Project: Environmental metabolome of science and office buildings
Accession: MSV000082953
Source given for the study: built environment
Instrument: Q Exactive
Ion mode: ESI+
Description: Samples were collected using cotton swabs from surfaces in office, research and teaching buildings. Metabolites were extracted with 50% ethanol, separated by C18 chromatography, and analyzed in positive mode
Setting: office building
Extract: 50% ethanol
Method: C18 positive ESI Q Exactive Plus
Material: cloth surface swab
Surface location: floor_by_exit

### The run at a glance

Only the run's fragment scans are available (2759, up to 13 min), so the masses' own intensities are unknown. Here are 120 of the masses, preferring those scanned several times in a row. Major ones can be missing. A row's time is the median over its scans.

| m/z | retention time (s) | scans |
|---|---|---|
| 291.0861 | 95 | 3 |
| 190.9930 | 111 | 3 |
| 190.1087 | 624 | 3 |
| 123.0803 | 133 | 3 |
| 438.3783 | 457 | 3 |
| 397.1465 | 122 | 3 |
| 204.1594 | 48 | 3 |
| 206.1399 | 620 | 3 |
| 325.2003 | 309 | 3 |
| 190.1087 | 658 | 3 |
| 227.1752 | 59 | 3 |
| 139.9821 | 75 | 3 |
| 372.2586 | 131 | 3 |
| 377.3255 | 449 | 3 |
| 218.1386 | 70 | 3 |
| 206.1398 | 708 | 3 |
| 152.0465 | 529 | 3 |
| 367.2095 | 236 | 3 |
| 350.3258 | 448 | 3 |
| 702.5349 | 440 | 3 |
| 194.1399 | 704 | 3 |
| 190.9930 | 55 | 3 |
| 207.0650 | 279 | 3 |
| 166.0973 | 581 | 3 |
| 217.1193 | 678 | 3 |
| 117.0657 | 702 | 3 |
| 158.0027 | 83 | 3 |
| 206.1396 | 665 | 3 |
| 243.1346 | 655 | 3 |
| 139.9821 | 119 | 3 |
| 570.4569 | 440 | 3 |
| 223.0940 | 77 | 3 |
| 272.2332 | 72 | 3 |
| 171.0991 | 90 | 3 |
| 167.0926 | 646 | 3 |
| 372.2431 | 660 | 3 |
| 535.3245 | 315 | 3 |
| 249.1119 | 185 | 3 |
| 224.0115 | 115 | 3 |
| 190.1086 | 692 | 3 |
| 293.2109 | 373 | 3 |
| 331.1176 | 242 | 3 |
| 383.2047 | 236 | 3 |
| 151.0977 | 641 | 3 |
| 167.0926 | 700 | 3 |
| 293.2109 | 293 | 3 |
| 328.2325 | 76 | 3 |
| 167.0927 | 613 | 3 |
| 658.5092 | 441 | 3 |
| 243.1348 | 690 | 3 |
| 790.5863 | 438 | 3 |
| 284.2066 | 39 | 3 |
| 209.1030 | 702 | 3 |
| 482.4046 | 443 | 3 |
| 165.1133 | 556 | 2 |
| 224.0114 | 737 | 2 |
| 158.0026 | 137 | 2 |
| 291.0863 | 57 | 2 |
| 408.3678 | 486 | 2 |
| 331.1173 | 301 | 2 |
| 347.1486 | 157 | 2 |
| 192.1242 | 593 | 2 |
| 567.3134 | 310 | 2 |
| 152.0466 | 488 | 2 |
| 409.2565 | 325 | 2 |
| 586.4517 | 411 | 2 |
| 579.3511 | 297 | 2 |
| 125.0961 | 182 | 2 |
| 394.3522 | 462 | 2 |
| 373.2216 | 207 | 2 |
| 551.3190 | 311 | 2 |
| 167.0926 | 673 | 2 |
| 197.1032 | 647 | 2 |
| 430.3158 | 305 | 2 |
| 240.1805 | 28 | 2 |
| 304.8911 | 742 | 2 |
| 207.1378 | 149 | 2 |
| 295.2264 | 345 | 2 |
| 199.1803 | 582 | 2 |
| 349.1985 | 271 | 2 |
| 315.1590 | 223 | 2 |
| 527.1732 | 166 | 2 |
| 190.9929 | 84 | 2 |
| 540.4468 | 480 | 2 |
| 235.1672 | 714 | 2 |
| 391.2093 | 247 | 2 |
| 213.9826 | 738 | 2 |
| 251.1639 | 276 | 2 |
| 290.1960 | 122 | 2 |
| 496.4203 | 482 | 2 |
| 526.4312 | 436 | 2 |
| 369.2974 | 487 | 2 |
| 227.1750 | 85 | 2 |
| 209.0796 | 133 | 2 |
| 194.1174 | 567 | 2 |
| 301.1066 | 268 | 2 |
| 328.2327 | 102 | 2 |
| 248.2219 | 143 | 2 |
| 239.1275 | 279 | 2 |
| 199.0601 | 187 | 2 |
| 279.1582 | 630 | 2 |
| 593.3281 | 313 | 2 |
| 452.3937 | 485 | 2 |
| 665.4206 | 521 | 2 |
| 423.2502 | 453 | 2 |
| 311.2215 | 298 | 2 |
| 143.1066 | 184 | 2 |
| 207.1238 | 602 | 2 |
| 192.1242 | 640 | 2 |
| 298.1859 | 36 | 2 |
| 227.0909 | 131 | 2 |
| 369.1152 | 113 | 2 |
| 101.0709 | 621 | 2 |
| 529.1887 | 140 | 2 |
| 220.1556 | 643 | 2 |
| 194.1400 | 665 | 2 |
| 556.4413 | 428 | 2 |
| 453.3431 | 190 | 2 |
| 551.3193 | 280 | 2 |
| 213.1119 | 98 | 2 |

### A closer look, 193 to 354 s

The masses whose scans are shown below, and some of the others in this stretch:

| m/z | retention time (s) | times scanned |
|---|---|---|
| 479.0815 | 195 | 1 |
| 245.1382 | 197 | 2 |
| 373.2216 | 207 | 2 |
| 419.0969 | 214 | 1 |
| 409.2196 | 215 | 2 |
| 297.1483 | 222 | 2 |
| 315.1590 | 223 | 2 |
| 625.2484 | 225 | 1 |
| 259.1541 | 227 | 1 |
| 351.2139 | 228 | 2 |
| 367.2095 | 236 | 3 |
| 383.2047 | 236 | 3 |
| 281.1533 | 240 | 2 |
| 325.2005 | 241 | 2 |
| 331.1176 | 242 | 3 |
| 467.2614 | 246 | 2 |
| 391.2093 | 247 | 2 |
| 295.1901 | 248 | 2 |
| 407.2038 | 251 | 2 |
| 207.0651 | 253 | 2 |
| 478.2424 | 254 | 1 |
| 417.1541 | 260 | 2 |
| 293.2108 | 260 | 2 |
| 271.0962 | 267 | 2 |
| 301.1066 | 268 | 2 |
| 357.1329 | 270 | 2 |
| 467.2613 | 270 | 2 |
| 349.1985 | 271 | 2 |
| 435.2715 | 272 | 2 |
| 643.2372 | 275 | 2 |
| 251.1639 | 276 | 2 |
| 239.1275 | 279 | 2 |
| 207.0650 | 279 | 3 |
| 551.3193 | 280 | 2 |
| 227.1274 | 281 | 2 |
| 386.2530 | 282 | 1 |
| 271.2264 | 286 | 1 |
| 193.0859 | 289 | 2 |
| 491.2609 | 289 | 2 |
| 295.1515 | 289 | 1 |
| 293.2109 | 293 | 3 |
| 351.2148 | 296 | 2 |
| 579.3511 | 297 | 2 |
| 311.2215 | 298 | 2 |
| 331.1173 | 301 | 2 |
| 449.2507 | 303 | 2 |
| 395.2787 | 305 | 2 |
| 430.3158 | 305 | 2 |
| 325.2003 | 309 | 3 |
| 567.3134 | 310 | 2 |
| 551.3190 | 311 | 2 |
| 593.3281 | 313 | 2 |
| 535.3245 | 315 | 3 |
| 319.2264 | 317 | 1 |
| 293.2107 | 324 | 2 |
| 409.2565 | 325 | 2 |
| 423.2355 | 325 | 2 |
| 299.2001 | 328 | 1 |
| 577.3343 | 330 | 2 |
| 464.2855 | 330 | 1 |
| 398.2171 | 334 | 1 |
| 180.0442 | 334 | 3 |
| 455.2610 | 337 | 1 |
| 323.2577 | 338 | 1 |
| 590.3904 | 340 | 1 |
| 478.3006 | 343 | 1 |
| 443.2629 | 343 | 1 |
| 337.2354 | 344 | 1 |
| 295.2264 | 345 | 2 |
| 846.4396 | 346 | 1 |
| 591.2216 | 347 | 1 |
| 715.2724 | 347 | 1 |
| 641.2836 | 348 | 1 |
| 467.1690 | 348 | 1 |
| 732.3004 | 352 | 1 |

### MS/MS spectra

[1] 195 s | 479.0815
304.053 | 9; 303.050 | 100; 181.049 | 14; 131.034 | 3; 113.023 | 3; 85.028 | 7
Putatively Quercetin-3-O-glucuronide (C21H18O13, [M+H]+): O=C(O)C1OC(Oc2c(-c3ccc(O)c(O)c3)oc3cc(O)cc(O)c3c2=O)C(O)C(O)C1O Stereochemistry is not determined. Belongs to Phenylpropanoids and polyketides > Flavonoids.
Peaks: 85.028 C4H5O2+; 113.023 C5H5O3+; 131.034 C5H7O4+; 303.050 C15H11O7+

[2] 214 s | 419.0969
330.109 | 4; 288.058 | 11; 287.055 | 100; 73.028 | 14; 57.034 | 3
C20H18O10, seen as [M+H]+. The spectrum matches Kaempferol-3-O-arabinoside, O=c1c(OC2OCC(O)C(O)C2O)c(-c2ccc(O)cc2)oc2cc(O)cc(O)c12 (MSI level 2). Stereochemistry is not determined. Compound class: Flavonoids.
Peaks: 57.034 C3H5O+; 73.028 C3H5O2+; 287.055 C15H11O6+

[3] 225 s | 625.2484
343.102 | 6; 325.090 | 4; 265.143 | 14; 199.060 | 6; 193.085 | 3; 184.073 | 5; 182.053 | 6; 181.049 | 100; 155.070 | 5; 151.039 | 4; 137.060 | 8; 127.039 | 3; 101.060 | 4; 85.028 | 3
Ion C30H41O14+, likely [M+H]+ of C30H40O14; structure open.
Chance of each structure for C30H40O14 [M+H]+: COc1cc(C(=O)OCC2OC(OC3CC4(C)COC(C)(C3)C4(O)C=CC(C)=CC(=O)O)C(O)C(O)C2O)cc(OC)c1O (22%); none of these (78%)
Peaks: 137.060 C8H9O2+; 155.070 C8H11O3+; 181.049 C9H9O4+; 199.060 C9H11O5+; 265.143 C15H21O4+; 343.102 C15H19O9+

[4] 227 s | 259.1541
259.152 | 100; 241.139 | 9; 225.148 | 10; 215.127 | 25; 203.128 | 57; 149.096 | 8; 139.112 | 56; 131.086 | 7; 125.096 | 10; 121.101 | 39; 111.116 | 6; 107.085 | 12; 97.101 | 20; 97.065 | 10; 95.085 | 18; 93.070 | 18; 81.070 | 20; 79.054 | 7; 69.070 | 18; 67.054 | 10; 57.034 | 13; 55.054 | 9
Best ion formula, uncertain: C13H23O5+.
Chance of each structure for C13H22O5 [M+H]+: 10-(oxiran-2-ylmethoxy)-10-oxodecanoic acid, O=C(O)CCCCCCCCC(=O)OCC1CO1 (21%); none of these (79%)
Peaks: 55.054 C4H7+; 57.034 C3H5O+; 67.054 C5H7+; 69.070 C5H9+; 79.054 C6H7+; 81.070 C6H9+; 93.070 C7H9+; 95.085 C7H11+; 97.065 C6H9O+; 97.101 C7H13+; 107.085 C8H11+; 111.116 C8H15+; 121.101 C9H13+; 125.096 C8H13O+; 131.086 C10H11+; 139.112 C9H15O+; 149.096 C10H13O+; 203.128 C10H19O4+ (C3H4O lost); 215.127 C11H19O4+ (C2H4O lost); 259.152 C13H23O5+ precursor

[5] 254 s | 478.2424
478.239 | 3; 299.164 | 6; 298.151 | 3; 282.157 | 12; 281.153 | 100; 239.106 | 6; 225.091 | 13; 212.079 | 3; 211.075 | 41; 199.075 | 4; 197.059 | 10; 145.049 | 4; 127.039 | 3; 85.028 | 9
Ion C25H36NO8+, likely [M+NH4]+ of C25H32O8; structure open.
Peaks: 85.028 C4H5O2+; 145.049 C6H9O4+; 197.059 C13H9O2+; 199.075 C13H11O2+; 211.075 C14H11O2+; 225.091 C15H13O2+; 239.106 C16H15O2+; 281.153 C19H21O2+; 299.164 C19H23O3+; 478.239 C25H36NO8+ precursor

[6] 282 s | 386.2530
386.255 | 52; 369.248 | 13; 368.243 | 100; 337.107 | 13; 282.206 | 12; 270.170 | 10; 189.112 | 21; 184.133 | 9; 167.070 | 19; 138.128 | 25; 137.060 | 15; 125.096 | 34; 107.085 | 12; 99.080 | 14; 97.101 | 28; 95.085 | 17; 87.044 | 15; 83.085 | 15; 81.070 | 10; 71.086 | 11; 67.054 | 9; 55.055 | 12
Ion C20H36NO6+, likely [M+H]+ of C20H35NO6; structure open.
Peaks: 55.055 C4H7+; 67.054 C5H7+; 71.086 C5H11+; 81.070 C6H9+; 83.085 C6H11+; 87.044 C4H7O2+; 95.085 C7H11+; 97.101 C7H13+; 99.080 C6H11O+; 107.085 C8H11+; 125.096 C8H13O+; 137.060 C8H9O2+; 138.128 C9H16N+; 167.070 C9H11O3+; 184.133 C10H18NO2+; 189.112 C9H17O4+; 270.170 C14H24NO4+; 282.206 C16H28NO3+; 368.243 C20H34NO5+ (H2O lost); 386.255 C20H36NO6+ precursor

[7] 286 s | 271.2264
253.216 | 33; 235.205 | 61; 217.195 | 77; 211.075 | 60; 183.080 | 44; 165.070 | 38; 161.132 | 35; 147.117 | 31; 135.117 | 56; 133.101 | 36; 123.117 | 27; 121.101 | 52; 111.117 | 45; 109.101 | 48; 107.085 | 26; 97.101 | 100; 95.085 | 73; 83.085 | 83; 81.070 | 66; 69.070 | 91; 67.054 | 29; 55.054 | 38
Level 3: related to the [M+H]+ ion of 16-hydroxypalmitic acid, O=C(O)CCCCCCCCCCCCCCCO, with -H2 (-2.0157 Da). That gives C16H30O3 ([M+H]+). The link is tentative.
Peaks: 55.054 C4H7+; 67.054 C5H7+; 69.070 C5H9+; 81.070 C6H9+; 83.085 C6H11+; 95.085 C7H11+; 97.101 C7H13+; 107.085 C8H11+; 109.101 C8H13+; 111.117 C8H15+; 121.101 C9H13+; 123.117 C9H15+; 133.101 C10H13+; 135.117 C10H15+; 147.117 C11H15+; 217.195 C16H25+ (3 H2O lost); 235.205 C16H27O+ (2 H2O lost); 253.216 C16H29O2+ (H2O lost)

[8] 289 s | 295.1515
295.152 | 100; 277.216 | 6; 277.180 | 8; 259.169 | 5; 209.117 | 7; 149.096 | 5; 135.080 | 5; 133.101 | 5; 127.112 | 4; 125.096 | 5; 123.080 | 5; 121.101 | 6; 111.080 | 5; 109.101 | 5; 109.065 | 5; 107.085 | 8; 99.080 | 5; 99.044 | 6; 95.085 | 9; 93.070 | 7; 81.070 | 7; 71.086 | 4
Composition C14H24NaO5+; not identified further. Another ion of the same compound would help confirm this.
Peaks: 71.086 C5H11+; 81.070 C6H9+; 93.070 C7H9+; 95.085 C7H11+; 99.044 C5H7O2+; 99.080 C6H11O+; 107.085 C8H11+; 109.065 C7H9O+; 109.101 C8H13+; 111.080 C7H11O+; 121.101 C9H13+; 123.080 C8H11O+; 125.096 C8H13O+; 127.112 C8H15O+; 133.101 C10H13+; 135.080 C9H11O+; 149.096 C10H13O+; 209.117 C12H17O3+; 295.152 C14H24NaO5+ precursor

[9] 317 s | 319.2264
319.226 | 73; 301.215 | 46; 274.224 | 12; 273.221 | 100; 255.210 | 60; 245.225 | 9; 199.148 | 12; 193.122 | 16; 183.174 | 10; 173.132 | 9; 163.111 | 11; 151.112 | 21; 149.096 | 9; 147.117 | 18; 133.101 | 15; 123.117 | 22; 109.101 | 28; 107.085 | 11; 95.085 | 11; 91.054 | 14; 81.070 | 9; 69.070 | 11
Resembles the [M+H-H2O]+ spectrum of 7-hydroxy-1,4a-dimethyl-9-oxo-7-propan-2-yl-2,3,4,4b,5,6,10,10a-octahydrophenanthrene-1-carboxylic acid (CC(C)C1(O)C=C2C(=O)CC3C(C)(C(=O)O)CCCC3(C)C2CC1, m/z 317.2111); the precursor differs by +H2. Ion formula C20H31O3+. Treat the relationship as a lead only.
Peaks: 81.070 C6H9+; 95.085 C7H11+; 107.085 C8H11+; 109.101 C8H13+; 123.117 C9H15+; 133.101 C10H13+; 147.117 C11H15+; 149.096 C10H13O+; 151.112 C10H15O+; 163.111 C11H15O+; 173.132 C13H17+; 199.148 C15H19+; 245.225 C18H29+ (C2H2O3 lost); 255.210 C19H27+ (CH2O2 + H2O lost); 273.221 C19H29O+ (CH2O2 lost); 301.215 C20H29O2+ (H2O lost); 319.226 C20H31O3+ precursor

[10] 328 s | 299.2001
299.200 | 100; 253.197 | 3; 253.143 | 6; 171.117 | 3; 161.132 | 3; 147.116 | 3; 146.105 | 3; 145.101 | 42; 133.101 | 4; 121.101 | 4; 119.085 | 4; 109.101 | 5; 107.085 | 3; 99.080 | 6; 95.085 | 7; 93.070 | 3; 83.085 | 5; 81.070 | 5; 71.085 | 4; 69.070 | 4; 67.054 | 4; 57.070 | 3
Composition C20H27O2+; not identified further.
Peaks: 57.070 C4H9+; 67.054 C5H7+; 69.070 C5H9+; 71.085 C5H11+; 81.070 C6H9+; 83.085 C6H11+; 93.070 C7H9+; 95.085 C7H11+; 99.080 C6H11O+; 107.085 C8H11+; 109.101 C8H13+; 119.085 C9H11+; 121.101 C9H13+; 133.101 C10H13+; 145.101 C11H13+; 147.116 C11H15+; 161.132 C12H17+; 171.117 C13H15+; 299.200 C20H27O2+ precursor

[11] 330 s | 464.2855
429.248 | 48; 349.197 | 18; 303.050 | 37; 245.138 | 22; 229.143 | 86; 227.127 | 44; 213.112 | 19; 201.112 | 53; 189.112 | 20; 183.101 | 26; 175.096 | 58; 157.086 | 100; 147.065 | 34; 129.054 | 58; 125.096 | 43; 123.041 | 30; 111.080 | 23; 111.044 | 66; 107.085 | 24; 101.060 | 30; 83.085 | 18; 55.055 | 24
Ion C22H42NO9+, likely [M+NH4]+ of C22H38O9; structure open.
Peaks: 55.055 C4H7+; 83.085 C6H11+; 101.060 C5H9O2+; 107.085 C8H11+; 111.044 C6H7O2+; 111.080 C7H11O+; 125.096 C8H13O+; 129.054 C6H9O3+; 147.065 C6H11O4+; 157.086 C8H13O3+; 175.096 C8H15O4+; 183.101 C10H15O3+; 189.112 C9H17O4+; 201.112 C10H17O4+; 213.112 C11H17O4+; 227.127 C12H19O4+; 229.143 C12H21O4+; 245.138 C12H21O5+; 429.248 C22H37O8+ (H2O + NH3 lost)

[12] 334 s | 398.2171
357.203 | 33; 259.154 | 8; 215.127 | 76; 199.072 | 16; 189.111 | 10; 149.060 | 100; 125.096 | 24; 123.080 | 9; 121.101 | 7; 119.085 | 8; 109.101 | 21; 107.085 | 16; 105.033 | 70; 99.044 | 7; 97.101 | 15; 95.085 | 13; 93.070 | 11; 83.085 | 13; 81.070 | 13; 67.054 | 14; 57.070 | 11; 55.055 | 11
Ion C20H32NO7+, likely [M+NH4]+ of C20H28O7; structure open. Likely class: Benzene and substituted derivatives.
Chance of each structure for C20H28O7 [M+NH4]+: O=C(O)CCCCCCCC(=O)OCCOCCOC(=O)c1ccccc1 (in silico) (20%); none of these (80%)
Peaks: 55.055 C4H7+; 57.070 C4H9+; 67.054 C5H7+; 81.070 C6H9+; 83.085 C6H11+; 93.070 C7H9+; 95.085 C7H11+; 97.101 C7H13+; 99.044 C5H7O2+; 105.033 C7H5O+; 107.085 C8H11+; 109.101 C8H13+; 119.085 C9H11+; 121.101 C9H13+; 123.080 C8H11O+; 125.096 C8H13O+; 149.060 C9H9O2+; 189.111 C9H17O4+; 215.127 C11H19O4+; 259.154 C13H23O5+

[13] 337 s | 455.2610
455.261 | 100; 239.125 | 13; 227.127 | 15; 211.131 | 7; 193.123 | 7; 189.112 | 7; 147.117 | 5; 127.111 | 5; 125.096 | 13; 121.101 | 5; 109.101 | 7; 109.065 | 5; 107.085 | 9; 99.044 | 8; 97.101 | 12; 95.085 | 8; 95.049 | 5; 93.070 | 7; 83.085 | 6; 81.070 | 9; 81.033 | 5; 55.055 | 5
Tentatively Undecanedioic acid, O=C(O)CCCCCCCCCC(=O)O (C11H20O4, [2M+Na]+). Another ion of the same compound would help confirm this.
Peaks: 55.055 C4H7+; 81.033 C5H5O+; 81.070 C6H9+; 83.085 C6H11+; 93.070 C7H9+; 95.049 C6H7O+; 95.085 C7H11+; 97.101 C7H13+; 99.044 C5H7O2+; 107.085 C8H11+; 109.065 C7H9O+; 109.101 C8H13+; 121.101 C9H13+; 125.096 C8H13O+; 127.111 C8H15O+; 147.117 C11H15+; 189.112 C9H17O4+; 227.127 C12H19O4+; 239.125 C11H20NaO4+; 455.261 C22H40NaO8+ precursor

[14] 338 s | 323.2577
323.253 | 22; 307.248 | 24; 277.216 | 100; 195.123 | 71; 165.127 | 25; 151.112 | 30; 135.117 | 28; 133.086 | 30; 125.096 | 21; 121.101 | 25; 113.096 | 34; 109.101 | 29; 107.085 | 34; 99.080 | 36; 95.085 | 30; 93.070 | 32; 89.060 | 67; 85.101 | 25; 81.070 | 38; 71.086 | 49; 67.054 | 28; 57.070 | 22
Ion C20H35O3+, likely [M+H]+ of C20H34O3; structure open.
Peaks: 57.070 C4H9+; 67.054 C5H7+; 71.086 C5H11+; 81.070 C6H9+; 85.101 C6H13+; 93.070 C7H9+; 95.085 C7H11+; 99.080 C6H11O+; 107.085 C8H11+; 109.101 C8H13+; 113.096 C7H13O+; 121.101 C9H13+; 125.096 C8H13O+; 135.117 C10H15+; 151.112 C10H15O+; 165.127 C11H17O+; 277.216 C18H29O2+ (C2H6O lost)

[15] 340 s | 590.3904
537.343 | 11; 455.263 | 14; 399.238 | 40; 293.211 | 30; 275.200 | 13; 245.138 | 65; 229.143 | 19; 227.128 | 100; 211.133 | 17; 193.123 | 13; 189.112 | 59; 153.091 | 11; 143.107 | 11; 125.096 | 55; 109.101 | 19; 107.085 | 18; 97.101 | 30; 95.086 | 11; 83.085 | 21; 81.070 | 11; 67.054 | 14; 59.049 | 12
Fragments with one fitting formula: 153.091 C9H13O2+, 143.107 C8H15O2+, 125.096 C8H13O+, 109.101 C8H13+, 107.085 C8H11+, 97.101 C7H13+, 95.086 C7H11+, 83.085 C6H11+, 81.070 C6H9+, 67.054 C5H7+, 59.049 C3H7O+. Formula candidates: C30H56NO10+, score 0.45.

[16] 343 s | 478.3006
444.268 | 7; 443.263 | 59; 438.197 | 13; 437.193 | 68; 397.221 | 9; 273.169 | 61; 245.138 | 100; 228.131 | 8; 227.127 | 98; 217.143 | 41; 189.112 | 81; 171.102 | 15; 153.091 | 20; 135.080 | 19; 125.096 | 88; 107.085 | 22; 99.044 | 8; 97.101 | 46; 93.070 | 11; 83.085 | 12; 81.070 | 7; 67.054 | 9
Ion C23H44NO9+, likely [M+NH4]+ of C23H40O9; structure open. Likely class: Glycerolipids.
Chance of each structure for C23H40O9 [M+NH4]+: CCOC(=O)CCCCCCCC(=O)OCC(O)COC(=O)CCCCCCCC(=O)O (in silico) (8%); CCOC(=O)CCCCCCCC(=O)OCC(CO)OC(=O)CCCCCCCC(=O)O (in silico) (6%); CCOC(=O)CCCCCCCC(=O)OC(CO)COC(=O)CCCCCCCC(=O)O (in silico) (3%); none of these (83%)
Peaks: 67.054 C5H7+; 81.070 C6H9+; 83.085 C6H11+; 93.070 C7H9+; 97.101 C7H13+; 99.044 C5H7O2+; 107.085 C8H11+; 125.096 C8H13O+; 135.080 C9H11O+; 153.091 C9H13O2+; 171.102 C9H15O3+; 189.112 C9H17O4+; 217.143 C11H21O4+; 227.127 C12H19O4+; 245.138 C12H21O5+; 273.169 C14H25O5+; 397.221 C21H33O7+; 443.263 C23H39O8+ (H2O + NH3 lost)

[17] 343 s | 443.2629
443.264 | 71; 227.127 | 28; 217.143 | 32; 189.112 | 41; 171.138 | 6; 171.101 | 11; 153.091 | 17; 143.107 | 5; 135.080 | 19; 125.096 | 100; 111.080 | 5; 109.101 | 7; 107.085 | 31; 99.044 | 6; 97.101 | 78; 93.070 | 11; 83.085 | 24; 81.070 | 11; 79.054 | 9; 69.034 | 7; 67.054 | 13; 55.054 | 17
Elutes with scan 16, and together they fit one molecule, C23H40O9, as [M+NH4]+ there and [M+H-H2O]+ here. So this ion is probably C23H39O8+.
Peaks: 55.054 C4H7+; 67.054 C5H7+; 69.034 C4H5O+; 79.054 C6H7+; 81.070 C6H9+; 83.085 C6H11+; 93.070 C7H9+; 97.101 C7H13+; 99.044 C5H7O2+; 107.085 C8H11+; 109.101 C8H13+; 111.080 C7H11O+; 125.096 C8H13O+; 135.080 C9H11O+; 143.107 C8H15O2+; 153.091 C9H13O2+; 171.101 C9H15O3+; 171.138 C10H19O2+; 189.112 C9H17O4+; 217.143 C11H21O4+; 227.127 C12H19O4+; 443.264 C23H39O8+ precursor

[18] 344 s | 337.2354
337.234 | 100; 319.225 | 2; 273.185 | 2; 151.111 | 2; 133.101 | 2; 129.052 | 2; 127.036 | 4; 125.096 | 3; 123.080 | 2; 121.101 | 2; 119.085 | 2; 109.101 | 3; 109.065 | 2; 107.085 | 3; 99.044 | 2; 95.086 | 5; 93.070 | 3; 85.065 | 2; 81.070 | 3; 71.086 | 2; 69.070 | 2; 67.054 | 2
Tentatively the lipid FA 18:1;O2 (C18H34O4, [M+Na]+).
Peaks: 67.054 C5H7+; 69.070 C5H9+; 71.086 C5H11+; 81.070 C6H9+; 85.065 C5H9O+; 93.070 C7H9+; 95.086 C7H11+; 99.044 C5H7O2+; 107.085 C8H11+; 109.065 C7H9O+; 109.101 C8H13+; 119.085 C9H11+; 121.101 C9H13+; 123.080 C8H11O+; 125.096 C8H13O+; 127.036 C4H8NaO3+; 129.052 C4H10NaO3+; 133.101 C10H13+; 151.111 C10H15O+; 319.225 C18H32NaO3+ (H2O lost); 337.234 C18H34NaO4+ precursor

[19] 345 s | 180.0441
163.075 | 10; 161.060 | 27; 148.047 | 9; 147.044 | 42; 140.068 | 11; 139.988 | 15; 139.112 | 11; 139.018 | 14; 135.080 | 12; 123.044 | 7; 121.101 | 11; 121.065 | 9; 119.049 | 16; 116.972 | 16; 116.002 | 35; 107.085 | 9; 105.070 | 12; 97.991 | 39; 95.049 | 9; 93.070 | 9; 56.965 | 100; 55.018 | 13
Fragments with one fitting formula: 105.070 C8H9+, 55.018 C3H3O+.

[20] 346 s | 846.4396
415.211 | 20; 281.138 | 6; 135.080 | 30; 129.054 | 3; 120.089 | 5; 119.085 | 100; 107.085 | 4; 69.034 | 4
Fragments with one fitting formula: 135.080 C9H11O+, 119.085 C9H11+.

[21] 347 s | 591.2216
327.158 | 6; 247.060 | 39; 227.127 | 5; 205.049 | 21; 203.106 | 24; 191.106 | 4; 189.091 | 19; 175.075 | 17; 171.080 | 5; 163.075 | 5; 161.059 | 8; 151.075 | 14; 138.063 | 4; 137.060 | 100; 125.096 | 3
Formula candidates: C33H35O10+, score 0.80. The first would be C33H34O10 as [M+H]+. If C33H35O10+: fragments: 327.158 C20H23O4+, 247.060 C13H11O5+, 227.127 C12H19O4+, 205.049 C11H9O4+, 203.106 C13H15O2+, 189.091 C12H13O2+, 175.075 C11H11O2+, 171.080 C12H11O+, 163.075 C10H11O2+, 161.059 C10H9O2+, 151.075 C9H11O2+, 137.060 C8H9O2+.

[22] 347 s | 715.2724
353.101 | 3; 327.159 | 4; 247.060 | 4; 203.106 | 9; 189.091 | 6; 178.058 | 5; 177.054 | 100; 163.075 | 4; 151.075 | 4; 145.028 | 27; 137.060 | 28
Best ion formula, uncertain: C40H43O12+. Likely class: Dibenzylbutane lignans.
Peaks: 137.060 C8H9O2+; 145.028 C9H5O2+; 151.075 C9H11O2+; 163.075 C10H11O2+; 177.054 C10H9O3+; 189.091 C12H13O2+; 203.106 C13H15O2+

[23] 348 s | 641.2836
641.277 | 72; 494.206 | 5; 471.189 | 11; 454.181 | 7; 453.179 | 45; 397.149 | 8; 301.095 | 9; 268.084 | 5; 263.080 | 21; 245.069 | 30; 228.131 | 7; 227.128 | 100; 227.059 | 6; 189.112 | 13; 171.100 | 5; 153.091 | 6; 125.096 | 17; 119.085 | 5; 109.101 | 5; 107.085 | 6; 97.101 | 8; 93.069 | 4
Fragments with one fitting formula: 153.091 C9H13O2+, 125.096 C8H13O+, 107.085 C8H11+, 97.101 C7H13+.

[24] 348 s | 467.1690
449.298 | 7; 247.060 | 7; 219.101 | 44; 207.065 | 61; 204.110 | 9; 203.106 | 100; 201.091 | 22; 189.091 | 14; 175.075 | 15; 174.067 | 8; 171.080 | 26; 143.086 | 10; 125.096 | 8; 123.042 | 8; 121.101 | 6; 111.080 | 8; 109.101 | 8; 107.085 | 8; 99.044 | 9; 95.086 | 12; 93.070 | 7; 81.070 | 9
Formula candidates: C26H27O8+, score 0.80. If C26H27O8+: assigned ions: 247.060 C13H11O5+, 219.101 C13H15O3+, 207.065 C11H11O4+, 203.106 C13H15O2+, 201.091 C13H13O2+, 189.091 C12H13O2+, 175.075 C11H11O2+, 171.080 C12H11O+, 143.086 C11H11+, 125.096 C8H13O+, 121.101 C9H13+, 111.080 C7H11O+, 109.101 C8H13+, 107.085 C8H11+, 99.044 C5H7O2+, 95.086 C7H11+, 93.070 C7H9+, 81.070 C6H9+.

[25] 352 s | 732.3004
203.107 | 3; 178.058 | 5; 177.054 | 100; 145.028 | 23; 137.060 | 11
Tentatively COc1cc(C=CC(=O)OCC(Cc2ccc(O)c(OC)c2)C(COC(=O)C=Cc2ccc(O)c(OC)c2)Cc2ccc(O)c(OC)c2)ccc1O (C40H42O12, [M+NH4]+). Likely class: Dibenzylbutane lignans.
Chance of each structure for C40H42O12 [M+NH4]+: COc1cc(C=CC(=O)OCC(Cc2ccc(O)c(OC)c2)C(COC(=O)C=Cc2ccc(O)c(OC)c2)Cc2ccc(O)c(OC)c2)ccc1O (64%); COc1ccc(C=CC(=O)OCC(Cc2ccc(O)c(OC)c2)C(COC(=O)C=Cc2ccc(O)c(OC)c2)Cc2ccc(O)c(OC)c2)cc1O (7%); none of these (29%)
Peaks: 137.060 C8H9O2+; 145.028 C9H5O2+; 177.054 C10H9O3+

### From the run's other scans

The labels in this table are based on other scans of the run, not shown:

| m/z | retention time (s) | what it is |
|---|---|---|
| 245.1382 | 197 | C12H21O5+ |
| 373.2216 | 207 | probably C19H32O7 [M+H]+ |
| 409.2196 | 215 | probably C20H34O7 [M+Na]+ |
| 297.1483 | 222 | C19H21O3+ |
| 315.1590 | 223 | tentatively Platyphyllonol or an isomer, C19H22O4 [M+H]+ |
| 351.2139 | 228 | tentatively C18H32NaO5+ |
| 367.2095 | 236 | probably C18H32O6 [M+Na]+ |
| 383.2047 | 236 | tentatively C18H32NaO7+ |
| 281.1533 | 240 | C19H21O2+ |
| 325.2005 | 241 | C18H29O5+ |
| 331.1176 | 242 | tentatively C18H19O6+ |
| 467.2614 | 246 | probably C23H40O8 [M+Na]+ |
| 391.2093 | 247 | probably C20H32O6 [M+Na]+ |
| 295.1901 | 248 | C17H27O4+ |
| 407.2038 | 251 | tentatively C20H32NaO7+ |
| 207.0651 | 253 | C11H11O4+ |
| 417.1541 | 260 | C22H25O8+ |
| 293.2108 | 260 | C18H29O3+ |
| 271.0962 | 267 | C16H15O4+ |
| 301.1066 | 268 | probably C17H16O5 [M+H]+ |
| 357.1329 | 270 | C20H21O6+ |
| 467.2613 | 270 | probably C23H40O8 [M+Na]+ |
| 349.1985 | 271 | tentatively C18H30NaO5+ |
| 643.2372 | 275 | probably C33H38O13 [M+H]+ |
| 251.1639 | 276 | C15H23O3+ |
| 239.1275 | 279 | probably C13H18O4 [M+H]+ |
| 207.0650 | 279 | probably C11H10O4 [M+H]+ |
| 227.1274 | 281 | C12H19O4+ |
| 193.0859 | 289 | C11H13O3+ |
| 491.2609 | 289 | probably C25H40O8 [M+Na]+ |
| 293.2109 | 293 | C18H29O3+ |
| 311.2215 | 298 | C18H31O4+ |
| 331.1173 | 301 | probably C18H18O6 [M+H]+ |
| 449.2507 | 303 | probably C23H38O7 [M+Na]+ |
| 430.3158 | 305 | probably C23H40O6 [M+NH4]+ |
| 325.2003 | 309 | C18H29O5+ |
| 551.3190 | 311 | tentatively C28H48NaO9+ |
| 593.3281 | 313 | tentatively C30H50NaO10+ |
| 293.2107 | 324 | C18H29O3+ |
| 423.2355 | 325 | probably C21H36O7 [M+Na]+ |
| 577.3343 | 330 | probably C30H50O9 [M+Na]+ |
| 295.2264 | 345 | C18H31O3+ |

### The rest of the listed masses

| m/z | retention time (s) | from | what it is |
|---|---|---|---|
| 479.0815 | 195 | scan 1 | putatively Quercetin-3-O-glucuronide or an isomer, C21H18O13 [M+H]+ |
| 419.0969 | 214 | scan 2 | putatively Kaempferol-3-O-arabinoside or an isomer, C20H18O10 [M+H]+ |
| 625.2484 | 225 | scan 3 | probably C30H40O14 [M+H]+ |
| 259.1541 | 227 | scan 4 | tentatively C13H23O5+ |
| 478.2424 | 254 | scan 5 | probably C25H32O8 [M+NH4]+ |
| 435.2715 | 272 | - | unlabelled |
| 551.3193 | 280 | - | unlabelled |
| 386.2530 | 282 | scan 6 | probably C20H35NO6 [M+H]+ |
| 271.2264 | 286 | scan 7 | probably C16H30O3 [M+H]+ |
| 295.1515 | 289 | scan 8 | probably C14H24NaO5+ |
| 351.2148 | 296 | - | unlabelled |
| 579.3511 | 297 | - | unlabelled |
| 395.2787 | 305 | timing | probably [M+H-H2O]+ of the molecule that gives 430.3158 (C23H40O6) |
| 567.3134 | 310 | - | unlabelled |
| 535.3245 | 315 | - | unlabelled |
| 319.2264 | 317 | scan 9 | C20H31O3+ |
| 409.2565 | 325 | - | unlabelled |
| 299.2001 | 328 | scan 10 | C20H27O2+ |
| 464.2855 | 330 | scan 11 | probably C22H38O9 [M+NH4]+ |
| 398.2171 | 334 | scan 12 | probably C20H28O7 [M+NH4]+ |
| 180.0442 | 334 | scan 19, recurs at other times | unlabelled (perhaps background, or a peak's tail) |
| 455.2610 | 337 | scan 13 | tentatively Undecanedioic acid, C11H20O4 [2M+Na]+ |
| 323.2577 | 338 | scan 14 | probably C20H34O3 [M+H]+ |
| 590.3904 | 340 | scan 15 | unlabelled |
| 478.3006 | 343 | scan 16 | probably C23H40O9 [M+NH4]+ |
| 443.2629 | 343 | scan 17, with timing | probably [M+H-H2O]+ of the molecule that gives 478.3006 (C23H40O9) |
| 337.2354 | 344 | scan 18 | tentatively FA 18:1;O2, C18H34O4 [M+Na]+ |
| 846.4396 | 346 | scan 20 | unlabelled |
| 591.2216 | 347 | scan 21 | unlabelled |
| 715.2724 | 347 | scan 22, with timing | probably [M+H]+ of the molecule that gives 732.3004 (C40H42O12) |
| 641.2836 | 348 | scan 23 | unlabelled |
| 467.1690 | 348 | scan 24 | unlabelled |
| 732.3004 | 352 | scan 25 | tentatively COc1cc(C=CC(=O)OCC(Cc2ccc(O)c(OC)c2)C(COC(=O)C=Cc2ccc(O)c(OC)c2)Cc2ccc(O)c(OC)c2)ccc1O, C40H42O12 [M+NH4]+ |

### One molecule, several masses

- At 305 s, 2 masses probably come from one molecule, C23H40O6: 430.3158 [M+NH4]+ and 395.2787 [M+H-H2O]+.
- At 343 s, 2 masses probably come from one molecule, C23H40O9: 478.3006 [M+NH4]+ and 443.2629 [M+H-H2O]+.
- At 352 s, 2 masses probably come from one molecule, tentatively COc1cc(C=CC(=O)OCC(Cc2ccc(O)c(OC)c2)C(COC(=O)C=Cc2ccc(O)c(OC)c2)Cc2ccc(O)c(OC)c2)ccc1O (C40H42O12): 732.3004 [M+NH4]+ and 715.2724 [M+H]+.